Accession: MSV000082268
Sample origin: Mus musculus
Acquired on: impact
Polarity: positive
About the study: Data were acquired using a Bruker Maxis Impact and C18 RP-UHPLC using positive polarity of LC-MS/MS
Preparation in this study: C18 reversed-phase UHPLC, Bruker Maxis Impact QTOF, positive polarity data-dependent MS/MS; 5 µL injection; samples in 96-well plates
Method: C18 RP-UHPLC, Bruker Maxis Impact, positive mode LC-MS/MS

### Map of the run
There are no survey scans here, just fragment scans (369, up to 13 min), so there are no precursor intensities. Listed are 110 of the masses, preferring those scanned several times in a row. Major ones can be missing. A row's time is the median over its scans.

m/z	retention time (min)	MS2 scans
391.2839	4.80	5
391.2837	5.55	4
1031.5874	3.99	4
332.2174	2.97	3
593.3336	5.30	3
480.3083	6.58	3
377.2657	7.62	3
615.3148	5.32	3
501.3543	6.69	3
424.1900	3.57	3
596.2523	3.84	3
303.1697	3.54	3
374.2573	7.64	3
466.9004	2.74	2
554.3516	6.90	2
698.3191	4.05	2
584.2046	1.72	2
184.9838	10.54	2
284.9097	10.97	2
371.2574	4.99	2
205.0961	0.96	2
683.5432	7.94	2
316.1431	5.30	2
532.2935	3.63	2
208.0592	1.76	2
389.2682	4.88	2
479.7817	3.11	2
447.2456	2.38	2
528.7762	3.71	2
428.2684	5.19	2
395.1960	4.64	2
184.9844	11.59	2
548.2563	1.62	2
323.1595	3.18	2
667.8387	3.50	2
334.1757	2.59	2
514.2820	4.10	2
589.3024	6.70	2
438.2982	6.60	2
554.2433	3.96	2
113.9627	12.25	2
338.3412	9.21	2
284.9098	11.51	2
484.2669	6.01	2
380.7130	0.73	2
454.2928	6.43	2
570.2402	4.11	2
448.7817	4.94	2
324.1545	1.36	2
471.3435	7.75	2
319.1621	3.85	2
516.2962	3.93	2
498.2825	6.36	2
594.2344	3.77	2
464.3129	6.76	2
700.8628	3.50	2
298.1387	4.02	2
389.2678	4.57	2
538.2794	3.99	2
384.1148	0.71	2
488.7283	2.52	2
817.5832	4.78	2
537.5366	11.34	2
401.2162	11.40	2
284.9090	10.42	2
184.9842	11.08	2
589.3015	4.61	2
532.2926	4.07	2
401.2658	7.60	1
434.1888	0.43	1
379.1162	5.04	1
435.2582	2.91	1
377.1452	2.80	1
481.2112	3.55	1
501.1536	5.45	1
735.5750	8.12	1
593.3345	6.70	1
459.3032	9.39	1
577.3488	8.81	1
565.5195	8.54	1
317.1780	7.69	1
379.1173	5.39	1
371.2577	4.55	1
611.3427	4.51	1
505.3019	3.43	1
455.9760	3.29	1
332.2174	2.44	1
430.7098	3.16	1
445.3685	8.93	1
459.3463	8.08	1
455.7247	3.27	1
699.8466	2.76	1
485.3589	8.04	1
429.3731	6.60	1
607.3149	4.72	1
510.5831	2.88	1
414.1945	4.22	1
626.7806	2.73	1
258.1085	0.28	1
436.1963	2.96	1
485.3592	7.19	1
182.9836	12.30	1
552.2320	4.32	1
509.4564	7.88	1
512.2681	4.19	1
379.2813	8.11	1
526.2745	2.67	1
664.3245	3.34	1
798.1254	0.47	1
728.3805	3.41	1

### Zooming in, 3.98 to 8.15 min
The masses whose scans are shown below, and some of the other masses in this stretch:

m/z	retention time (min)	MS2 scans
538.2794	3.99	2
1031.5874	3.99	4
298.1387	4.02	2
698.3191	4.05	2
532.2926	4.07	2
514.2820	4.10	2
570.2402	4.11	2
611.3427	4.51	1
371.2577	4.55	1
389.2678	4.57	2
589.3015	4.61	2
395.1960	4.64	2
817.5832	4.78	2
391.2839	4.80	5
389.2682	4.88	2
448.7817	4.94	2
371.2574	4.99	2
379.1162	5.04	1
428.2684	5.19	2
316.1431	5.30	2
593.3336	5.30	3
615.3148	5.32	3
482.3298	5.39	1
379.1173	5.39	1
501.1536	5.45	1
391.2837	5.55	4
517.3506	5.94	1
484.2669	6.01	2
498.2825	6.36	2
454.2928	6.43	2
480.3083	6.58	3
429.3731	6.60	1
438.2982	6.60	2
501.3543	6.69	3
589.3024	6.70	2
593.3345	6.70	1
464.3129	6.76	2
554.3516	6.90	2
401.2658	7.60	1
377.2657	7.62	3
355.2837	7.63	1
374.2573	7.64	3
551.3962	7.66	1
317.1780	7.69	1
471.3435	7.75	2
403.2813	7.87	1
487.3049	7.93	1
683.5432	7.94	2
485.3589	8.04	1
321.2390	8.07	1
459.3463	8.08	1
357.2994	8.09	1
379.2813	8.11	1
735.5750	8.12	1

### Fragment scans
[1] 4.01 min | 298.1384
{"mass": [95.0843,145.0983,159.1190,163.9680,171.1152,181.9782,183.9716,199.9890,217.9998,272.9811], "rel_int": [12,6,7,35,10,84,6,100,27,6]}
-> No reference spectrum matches. No confident formula. Fragments with one fitting formula: 171.1152 C13H15+, 95.0843 C7H11+.

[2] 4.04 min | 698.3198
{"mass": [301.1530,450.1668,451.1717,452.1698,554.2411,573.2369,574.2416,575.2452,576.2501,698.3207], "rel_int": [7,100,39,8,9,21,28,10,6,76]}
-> Ion C35H48N5O8S+, likely [M+H]+ of C35H47N5O8S; structure open. Estimated probability 0.73.
Candidates for C35H47N5O8S [M+H]+, with the chance of each:
C=CC1=C(C)C(Cc2[nH]c(Cc3[nH]c(CC4NC(=O)C(CC)=C4C)c(C)c3CCC(=O)O)c(CCC(=O)NCCS(=O)(=O)O)c2C)NC1=O (in silico): 0.15
other: 0.85
Annotated peaks:
698.3207 C35H48N5O8S+ (precursor)
576.2501 C32H38N3O5S+
450.1668 C21H28N3O6S+

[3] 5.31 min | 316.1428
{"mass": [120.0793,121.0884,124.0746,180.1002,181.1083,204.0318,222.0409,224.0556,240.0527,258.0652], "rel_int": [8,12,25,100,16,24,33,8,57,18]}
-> Reads as calcium adduct ion (CaC13H26NO5+). Estimated probability 0.51.

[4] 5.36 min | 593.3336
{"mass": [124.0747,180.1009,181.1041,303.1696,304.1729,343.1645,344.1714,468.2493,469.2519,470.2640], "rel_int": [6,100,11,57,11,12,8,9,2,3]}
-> Tentatively Urobilinogen, CCC1=C(C)C(Cc2[nH]c(Cc3[nH]c(CC4NC(=O)C(C)=C4CC)c(C)c3CCC(=O)O)c(CCC(=O)O)c2C)NC1=O (C33H44N4O6, [M+H]+). Estimated probability 0.65. Class: Tetrapyrroles and derivatives.
Candidates for C33H44N4O6 [M+H]+, with the chance of each:
Urobilinogen, CCC1=C(C)C(Cc2[nH]c(Cc3[nH]c(CC4NC(=O)C(C)=C4CC)c(C)c3CCC(=O)O)c(CCC(=O)O)c2C)NC1=O: 0.65
CCC1=C(C)C(Cc2[nH]c(Cc3[nH]c(CC4NC(=O)C(CC)=C4C)c(C)c3CCC(=O)O)c(CCC(=O)O)c2C)NC1=O: 0.06
other: 0.29
Annotated peaks:
468.2493 C31H34NO3+
344.1714 C22H22N3O+
303.1696 C17H23N2O3+
180.1009 C10H14NO2+
124.0747 C7H10NO+

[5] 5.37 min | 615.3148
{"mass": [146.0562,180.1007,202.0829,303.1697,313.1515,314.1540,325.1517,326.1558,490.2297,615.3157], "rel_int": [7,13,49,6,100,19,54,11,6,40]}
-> Elutes with scan 4, and together they fit one molecule, C33H44N4O6, as [M+H]+ there and [M+Na]+ here. Tentatively Urobilinogen, CCC1=C(C)C(Cc2[nH]c(Cc3[nH]c(CC4NC(=O)C(C)=C4CC)c(C)c3CCC(=O)O)c(CCC(=O)O)c2C)NC1=O (C33H44N4O6, [M+Na]+). Estimated probability 0.57.
Candidates for C33H44N4O6 [M+Na]+, with the chance of each:
Urobilinogen, CCC1=C(C)C(Cc2[nH]c(Cc3[nH]c(CC4NC(=O)C(C)=C4CC)c(C)c3CCC(=O)O)c(CCC(=O)O)c2C)NC1=O: 0.57
CCC1=C(C)C(Cc2[nH]c(Cc3[nH]c(CC4NC(=O)C(CC)=C4C)c(C)c3CCC(=O)O)c(CCC(=O)O)c2C)NC1=O: 0.16
other: 0.27
Annotated peaks:
615.3157 C33H44N4NaO6+ (precursor)
202.0829 C10H13NNaO2+
180.1007 C10H14NO2+
146.0562 C7H9NNaO+

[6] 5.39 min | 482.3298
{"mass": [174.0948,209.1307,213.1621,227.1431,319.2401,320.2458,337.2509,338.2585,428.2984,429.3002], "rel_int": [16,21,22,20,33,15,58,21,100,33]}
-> The ion is C27H48NO4S+. Estimated probability 0.99.
Annotated peaks:
338.2585 C24H34O+•
337.2509 C24H33O+
319.2401 C24H31+
213.1621 C16H21+
209.1307 C16H17+

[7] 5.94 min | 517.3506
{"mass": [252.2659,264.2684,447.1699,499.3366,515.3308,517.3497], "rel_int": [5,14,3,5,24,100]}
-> Best ion formula, uncertain: C29H50NaO6+. This scan alone may not settle the call.

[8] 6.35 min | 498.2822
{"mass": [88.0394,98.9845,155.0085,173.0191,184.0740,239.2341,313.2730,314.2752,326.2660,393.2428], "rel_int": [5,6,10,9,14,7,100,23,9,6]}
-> Probably LPS 16:0, C22H44NO9P, as [M+H]+. Estimated probability 0.75.
Annotated peaks:
326.2660 C19H36NO3+
313.2730 C19H37O3+
239.2341 C16H31O+
173.0191 C3H10O6P+
155.0085 C3H8O5P+
98.9845 H4O4P+
88.0394 C3H6NO2+

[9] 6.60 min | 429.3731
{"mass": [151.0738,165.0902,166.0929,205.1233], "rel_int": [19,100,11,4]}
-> Best ion formula, uncertain: C29H49O2+. Estimated probability 0.90.
Annotated peaks:
165.0902 C10H13O2+
151.0738 C9H11O2+

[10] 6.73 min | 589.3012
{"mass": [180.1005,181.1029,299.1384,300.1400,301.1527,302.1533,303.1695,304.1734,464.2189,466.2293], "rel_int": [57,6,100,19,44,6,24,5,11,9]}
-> [M+H]+ of C33H40N4O6; a weak lead is C=CC1=C(C)C(Cc2[nH]c(Cc3[nH]c(C=C4NC(=O)C(C)=C4CC)c(C)c3CCC(=O)O)c(CCC(=O)O)c2C)NC1=O or something close to it. Estimated probability 0.51. Class: Tetrapyrroles and derivatives.
Annotated peaks:
466.2293 C26H32N3O5+
464.2189 C31H30NO3+
303.1695 C17H23N2O3+
301.1527 C17H21N2O3+
299.1384 C17H19N2O3+
180.1005 C10H14NO2+

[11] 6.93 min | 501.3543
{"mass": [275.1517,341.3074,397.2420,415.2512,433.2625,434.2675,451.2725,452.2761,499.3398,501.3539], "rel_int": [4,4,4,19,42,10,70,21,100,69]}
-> Best ion formula, uncertain: C29H50NaO5+. This ion alone may not settle the call.

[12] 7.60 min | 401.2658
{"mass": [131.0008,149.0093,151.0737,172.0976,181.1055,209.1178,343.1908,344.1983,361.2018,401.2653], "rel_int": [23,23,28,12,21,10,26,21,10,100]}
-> The ion is C23H38NaO4+. This ion alone may not settle the call.

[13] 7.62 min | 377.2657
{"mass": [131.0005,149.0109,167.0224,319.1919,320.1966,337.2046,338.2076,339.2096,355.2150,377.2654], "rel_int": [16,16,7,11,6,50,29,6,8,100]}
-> The ion is C21H38NaO4+. This ion alone may not settle the call. Some main peaks are unassigned, so the spectrum may be mixed.

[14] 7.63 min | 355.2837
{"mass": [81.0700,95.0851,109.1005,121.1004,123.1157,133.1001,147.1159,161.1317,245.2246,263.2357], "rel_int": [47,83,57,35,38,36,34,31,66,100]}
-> Ion C21H39O4+, likely [M+H]+ of C21H38O4; structure open. Estimated probability 0.95.
Annotated peaks:
263.2357 C18H31O+
245.2246 C18H29+
161.1317 C12H17+
147.1159 C11H15+
133.1001 C10H13+
123.1157 C9H15+
121.1004 C9H13+
109.1005 C8H13+
95.0851 C7H11+
81.0700 C6H9+

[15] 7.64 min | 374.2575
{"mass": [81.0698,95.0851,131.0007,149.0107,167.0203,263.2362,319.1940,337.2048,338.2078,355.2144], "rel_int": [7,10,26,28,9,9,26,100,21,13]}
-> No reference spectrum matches. No confident formula. Fragments with one fitting formula: 95.0851 C7H11+, 81.0698 C6H9+.

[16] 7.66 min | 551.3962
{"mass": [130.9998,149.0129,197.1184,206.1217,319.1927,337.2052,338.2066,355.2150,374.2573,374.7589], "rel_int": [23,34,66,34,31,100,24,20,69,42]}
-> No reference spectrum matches. No confident formula.

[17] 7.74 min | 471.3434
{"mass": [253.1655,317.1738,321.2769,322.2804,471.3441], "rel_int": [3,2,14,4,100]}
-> Best ion formula, uncertain: C28H48NaO4+. Estimated probability 0.51.
Candidates for C28H48O4 [M+Na]+, with the chance of each:
Typhasterol, CC(C)C(C)C(O)C(O)C(C)C1CCC2C3CC(=O)C4CC(O)CCC4(C)C3CCC12C: 0.26
other: 0.74
Annotated peaks:
471.3441 C28H48NaO4+ (precursor)
321.2769 C21H37O2+

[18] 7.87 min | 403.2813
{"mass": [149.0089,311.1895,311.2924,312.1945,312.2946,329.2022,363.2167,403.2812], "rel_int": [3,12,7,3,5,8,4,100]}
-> Best ion formula, uncertain: C23H40NaO4+. This ion alone may not settle the call.

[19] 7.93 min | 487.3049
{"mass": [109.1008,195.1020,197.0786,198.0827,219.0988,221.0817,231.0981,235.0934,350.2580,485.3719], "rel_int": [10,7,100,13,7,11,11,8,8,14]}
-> Best ion formula, uncertain: C29H43O6+. Estimated probability 0.75.
Annotated peaks:
235.0934 C13H15O4+
219.0988 C13H15O3+
197.0786 C10H13O4+
109.1008 C8H13+

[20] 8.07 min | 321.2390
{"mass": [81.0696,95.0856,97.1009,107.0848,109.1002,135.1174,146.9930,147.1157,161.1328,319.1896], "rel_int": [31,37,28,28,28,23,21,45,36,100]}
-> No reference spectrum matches. No confident formula. Fragments with one fitting formula: 109.1002 C8H13+, 107.0848 C8H11+, 97.1009 C7H13+, 95.0856 C7H11+, 81.0696 C6H9+.

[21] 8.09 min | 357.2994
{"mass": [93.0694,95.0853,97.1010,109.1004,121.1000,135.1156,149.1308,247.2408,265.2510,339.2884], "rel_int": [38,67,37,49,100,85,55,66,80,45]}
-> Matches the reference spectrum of MG 18:1: C21H40O4, ion [M+H]+.
Annotated peaks:
339.2884 C21H39O3+
265.2510 C18H33O+
247.2408 C18H31+
149.1308 C11H17+
135.1156 C10H15+
121.1000 C9H13+
109.1004 C8H13+
97.1010 C7H13+
95.0853 C7H11+
93.0694 C7H9+

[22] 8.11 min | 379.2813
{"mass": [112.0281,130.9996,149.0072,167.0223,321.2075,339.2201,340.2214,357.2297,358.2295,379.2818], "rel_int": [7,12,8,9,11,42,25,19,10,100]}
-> Comes out with scan 21, and together they fit one molecule, C21H40O4, as [M+H]+ there and [M+Na]+ here. That would make the ion C21H40NaO4+.

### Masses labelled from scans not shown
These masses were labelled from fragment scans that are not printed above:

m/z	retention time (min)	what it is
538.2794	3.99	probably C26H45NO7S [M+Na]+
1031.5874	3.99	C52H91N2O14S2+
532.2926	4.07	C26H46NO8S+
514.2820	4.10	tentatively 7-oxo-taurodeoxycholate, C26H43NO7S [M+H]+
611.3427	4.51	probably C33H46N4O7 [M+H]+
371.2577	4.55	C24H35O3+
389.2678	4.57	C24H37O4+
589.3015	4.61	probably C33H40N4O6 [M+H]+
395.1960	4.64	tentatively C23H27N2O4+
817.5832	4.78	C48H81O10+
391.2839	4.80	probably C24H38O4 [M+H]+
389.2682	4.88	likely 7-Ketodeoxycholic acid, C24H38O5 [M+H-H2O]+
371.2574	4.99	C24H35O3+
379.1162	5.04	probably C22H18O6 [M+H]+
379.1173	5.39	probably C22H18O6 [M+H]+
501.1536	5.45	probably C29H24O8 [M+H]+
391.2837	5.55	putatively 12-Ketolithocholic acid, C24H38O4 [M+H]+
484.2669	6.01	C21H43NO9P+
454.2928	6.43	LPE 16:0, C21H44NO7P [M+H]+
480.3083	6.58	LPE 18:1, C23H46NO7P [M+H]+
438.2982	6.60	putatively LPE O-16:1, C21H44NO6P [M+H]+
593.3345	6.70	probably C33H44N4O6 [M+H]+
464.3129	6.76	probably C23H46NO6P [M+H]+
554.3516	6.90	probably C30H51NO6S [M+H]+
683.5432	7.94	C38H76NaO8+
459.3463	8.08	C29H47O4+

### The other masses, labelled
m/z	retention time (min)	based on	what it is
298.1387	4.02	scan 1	unassigned
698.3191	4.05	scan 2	probably C35H47N5O8S [M+H]+
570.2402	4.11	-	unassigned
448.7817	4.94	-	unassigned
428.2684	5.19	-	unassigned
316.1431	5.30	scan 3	probably a calcium adduct ion
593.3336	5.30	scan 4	tentatively Urobilinogen, C33H44N4O6 [M+H]+
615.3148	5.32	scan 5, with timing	probably [M+Na]+ of the molecule that gives 593.3336 (tentatively Urobilinogen)
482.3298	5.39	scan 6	C27H48NO4S+
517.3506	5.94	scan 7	tentatively C29H50NaO6+
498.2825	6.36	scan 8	likely LPS 16:0, C22H44NO9P [M+H]+
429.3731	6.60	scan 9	tentatively C29H49O2+
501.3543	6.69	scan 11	tentatively C29H50NaO5+
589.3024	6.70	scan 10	tentatively C=CC1=C(C)C(Cc2[nH]c(Cc3[nH]c(C=C4NC(=O)C(C)=C4CC)c(C)c3CCC(=O)O)c(CCC(=O)O)c2C)NC1=O or an isomer, C33H40N4O6 [M+H]+
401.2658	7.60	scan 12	probably C23H38NaO4+
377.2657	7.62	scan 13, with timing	probably [M+Na]+ of the molecule that gives 355.2837 (C21H38O4)
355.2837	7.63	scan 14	probably C21H38O4 [M+H]+
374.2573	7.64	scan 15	unassigned
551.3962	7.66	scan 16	unassigned
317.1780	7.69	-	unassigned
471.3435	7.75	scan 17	tentatively C28H48NaO4+
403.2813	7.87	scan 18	tentatively C23H40NaO4+
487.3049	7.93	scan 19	tentatively C29H43O6+
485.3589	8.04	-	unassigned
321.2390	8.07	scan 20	unassigned
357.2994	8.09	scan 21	putatively MG 18:1, C21H40O4 [M+H]+
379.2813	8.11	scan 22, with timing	probably [M+Na]+ of the molecule that gives 357.2994 (putatively MG 18:1)
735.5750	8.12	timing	probably [2M+Na]+ of the molecule that gives 357.2994 (putatively MG 18:1)

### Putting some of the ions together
- At 5.30 min, 2 masses probably come from one molecule, tentatively Urobilinogen (C33H44N4O6): 593.3336 [M+H]+ and 615.3148 [M+Na]+.
- At 7.63 min, 2 masses probably come from one molecule, C21H38O4: 355.2837 [M+H]+ and 377.2657 [M+Na]+.
- At 8.09 min, 3 masses probably come from one molecule, putatively MG 18:1 (C21H40O4): 357.2994 [M+H]+, 379.2813 [M+Na]+ and 735.5750 [2M+Na]+.